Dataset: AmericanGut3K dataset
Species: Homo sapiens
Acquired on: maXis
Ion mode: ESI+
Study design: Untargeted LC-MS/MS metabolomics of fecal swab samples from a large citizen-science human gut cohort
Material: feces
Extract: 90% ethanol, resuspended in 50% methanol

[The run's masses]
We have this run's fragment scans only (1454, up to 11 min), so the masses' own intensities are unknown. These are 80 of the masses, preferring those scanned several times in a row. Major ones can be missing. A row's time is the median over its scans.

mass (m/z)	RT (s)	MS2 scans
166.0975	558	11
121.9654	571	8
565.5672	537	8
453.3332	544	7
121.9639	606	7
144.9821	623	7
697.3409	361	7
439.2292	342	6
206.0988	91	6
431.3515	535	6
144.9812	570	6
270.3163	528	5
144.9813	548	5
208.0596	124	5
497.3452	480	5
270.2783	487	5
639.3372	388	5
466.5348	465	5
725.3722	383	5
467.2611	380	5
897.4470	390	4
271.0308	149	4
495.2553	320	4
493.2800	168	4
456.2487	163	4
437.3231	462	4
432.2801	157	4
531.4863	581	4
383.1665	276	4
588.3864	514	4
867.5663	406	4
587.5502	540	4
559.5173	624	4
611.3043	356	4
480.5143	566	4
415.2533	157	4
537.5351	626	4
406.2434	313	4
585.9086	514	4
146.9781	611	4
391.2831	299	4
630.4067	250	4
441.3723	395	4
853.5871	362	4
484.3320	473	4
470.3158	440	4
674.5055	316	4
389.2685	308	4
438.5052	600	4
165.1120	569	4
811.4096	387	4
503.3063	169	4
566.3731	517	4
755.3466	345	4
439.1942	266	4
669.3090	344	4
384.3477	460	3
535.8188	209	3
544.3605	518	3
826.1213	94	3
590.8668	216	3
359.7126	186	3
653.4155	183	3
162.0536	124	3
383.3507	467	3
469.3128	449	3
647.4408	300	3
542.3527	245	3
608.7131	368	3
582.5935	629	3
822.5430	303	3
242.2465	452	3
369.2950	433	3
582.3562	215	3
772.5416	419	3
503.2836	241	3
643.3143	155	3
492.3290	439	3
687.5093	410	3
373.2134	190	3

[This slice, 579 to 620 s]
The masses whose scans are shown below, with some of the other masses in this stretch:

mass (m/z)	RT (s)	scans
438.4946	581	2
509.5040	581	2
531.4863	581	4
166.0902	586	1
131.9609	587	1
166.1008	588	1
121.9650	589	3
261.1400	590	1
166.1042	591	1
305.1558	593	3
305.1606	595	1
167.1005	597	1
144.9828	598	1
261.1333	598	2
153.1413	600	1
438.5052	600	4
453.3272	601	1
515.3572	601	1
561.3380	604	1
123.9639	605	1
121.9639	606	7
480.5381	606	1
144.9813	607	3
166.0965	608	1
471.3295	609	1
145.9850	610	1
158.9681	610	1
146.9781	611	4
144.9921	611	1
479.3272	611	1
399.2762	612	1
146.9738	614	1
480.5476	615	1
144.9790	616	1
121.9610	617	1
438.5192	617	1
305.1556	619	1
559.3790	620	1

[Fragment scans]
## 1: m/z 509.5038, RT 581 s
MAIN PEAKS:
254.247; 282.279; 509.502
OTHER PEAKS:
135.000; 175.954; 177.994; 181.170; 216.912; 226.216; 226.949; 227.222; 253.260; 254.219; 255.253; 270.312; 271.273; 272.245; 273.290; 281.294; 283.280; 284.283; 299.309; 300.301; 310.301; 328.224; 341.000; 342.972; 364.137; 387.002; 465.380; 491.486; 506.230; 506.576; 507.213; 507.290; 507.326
Peaks explained: 282.279 C18H36NO+, 281.294 C18H37N2+, 271.273 C16H35N2O+, 254.247 C16H32NO+. Ion formula probably C32H65N2O2+. Likely class: Fatty Acyls.

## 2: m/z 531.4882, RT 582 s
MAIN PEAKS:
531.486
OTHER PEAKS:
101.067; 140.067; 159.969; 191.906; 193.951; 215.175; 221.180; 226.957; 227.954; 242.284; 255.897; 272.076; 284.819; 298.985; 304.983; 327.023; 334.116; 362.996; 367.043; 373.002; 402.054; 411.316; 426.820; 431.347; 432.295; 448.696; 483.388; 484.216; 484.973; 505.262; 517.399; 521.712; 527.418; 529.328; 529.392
Ion formula probably C32H64N2NaO2+. Another ion of the same compound would help confirm this.

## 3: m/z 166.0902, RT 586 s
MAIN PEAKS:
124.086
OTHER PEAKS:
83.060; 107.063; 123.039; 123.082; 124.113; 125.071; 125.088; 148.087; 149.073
No confident match or formula.

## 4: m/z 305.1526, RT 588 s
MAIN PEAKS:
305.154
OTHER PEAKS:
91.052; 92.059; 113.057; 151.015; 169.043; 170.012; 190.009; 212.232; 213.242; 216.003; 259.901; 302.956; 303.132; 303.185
Ion formula probably C16H22ClN4+. A better scan would help confirm this.

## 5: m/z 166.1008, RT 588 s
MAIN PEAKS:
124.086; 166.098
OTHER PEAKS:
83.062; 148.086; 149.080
Not annotated.

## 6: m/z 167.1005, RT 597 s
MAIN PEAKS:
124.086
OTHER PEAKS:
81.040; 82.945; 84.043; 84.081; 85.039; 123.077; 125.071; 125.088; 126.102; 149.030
Likely formula C8H11N3O ([M+H]+, ion C8H12N3O+). What was isolated is the M+1 isotope of that ion.

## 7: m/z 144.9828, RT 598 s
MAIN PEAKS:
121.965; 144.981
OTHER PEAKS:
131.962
Reads as inorganic or metal-containing ion.

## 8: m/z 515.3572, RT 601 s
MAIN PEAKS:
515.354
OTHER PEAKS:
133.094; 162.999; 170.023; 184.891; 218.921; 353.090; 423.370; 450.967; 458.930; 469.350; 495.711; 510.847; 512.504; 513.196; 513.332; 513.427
Neutral losses: CH2O2 to 469.350. Ion formula probably C28H51O8+. A better scan would help confirm this.

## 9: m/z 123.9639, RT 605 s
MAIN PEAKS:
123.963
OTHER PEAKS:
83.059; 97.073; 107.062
Reads as inorganic or metal-containing ion. A better scan would help confirm this.

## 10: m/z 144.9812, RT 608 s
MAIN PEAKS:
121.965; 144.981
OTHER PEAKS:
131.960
Reads as inorganic or metal-containing ion.

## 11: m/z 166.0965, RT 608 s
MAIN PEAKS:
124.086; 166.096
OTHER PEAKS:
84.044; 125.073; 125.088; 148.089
Neutral losses: C2H2O to 124.086. Fragment formulas: 124.086 C6H10N3+, 84.044 C4H6NO+. Likely formula C8H11N3O ([M+H]+, ion C8H12N3O+).
Chance of each structure for C8H11N3O [M+H]+:
- CC(=O)Nc1ccc(C)c(N)n1 (in silico), p=0.08
- CC(=O)Nc1cc(C)cc(N)n1 (in silico), p=0.04
- CC(=O)Nc1nc(N)ccc1C (in silico), p=0.03
- none of these, p=0.85

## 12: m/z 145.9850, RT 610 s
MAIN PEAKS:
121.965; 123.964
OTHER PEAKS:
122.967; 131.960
Reads as inorganic or metal-containing ion.

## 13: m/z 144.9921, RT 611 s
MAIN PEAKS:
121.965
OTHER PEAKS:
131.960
Reads as inorganic or metal-containing ion.

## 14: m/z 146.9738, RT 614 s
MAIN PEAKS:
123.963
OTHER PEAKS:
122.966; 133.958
Reads as inorganic or metal-containing ion.

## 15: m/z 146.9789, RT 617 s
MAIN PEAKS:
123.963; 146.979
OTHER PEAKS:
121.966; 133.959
Reads as inorganic or metal-containing ion.

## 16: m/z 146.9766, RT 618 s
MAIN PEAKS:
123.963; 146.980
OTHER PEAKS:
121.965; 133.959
Reads as inorganic or metal-containing ion.

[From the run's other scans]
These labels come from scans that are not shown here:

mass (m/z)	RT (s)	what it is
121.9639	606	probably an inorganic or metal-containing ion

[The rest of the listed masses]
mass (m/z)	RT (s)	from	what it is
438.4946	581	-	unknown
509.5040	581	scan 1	tentatively C32H65N2O2+
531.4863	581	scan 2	tentatively C32H64N2NaO2+
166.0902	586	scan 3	unknown
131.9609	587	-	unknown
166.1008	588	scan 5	unknown
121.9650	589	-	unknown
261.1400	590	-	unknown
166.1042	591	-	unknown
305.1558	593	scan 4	tentatively C16H22ClN4+
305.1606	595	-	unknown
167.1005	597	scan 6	perhaps an isotope peak of C8H12N3O+
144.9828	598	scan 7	probably an inorganic or metal-containing ion
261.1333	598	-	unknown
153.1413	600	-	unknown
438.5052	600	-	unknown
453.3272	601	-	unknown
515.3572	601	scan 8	tentatively C28H51O8+
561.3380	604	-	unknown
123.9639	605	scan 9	probably an inorganic or metal-containing ion
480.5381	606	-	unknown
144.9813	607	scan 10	probably an inorganic or metal-containing ion
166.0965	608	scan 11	probably C8H11N3O [M+H]+
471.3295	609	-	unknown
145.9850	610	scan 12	probably an inorganic or metal-containing ion
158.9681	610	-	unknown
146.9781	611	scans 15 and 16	probably an inorganic or metal-containing ion
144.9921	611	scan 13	probably an inorganic or metal-containing ion
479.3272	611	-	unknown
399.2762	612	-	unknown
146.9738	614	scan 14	probably an inorganic or metal-containing ion
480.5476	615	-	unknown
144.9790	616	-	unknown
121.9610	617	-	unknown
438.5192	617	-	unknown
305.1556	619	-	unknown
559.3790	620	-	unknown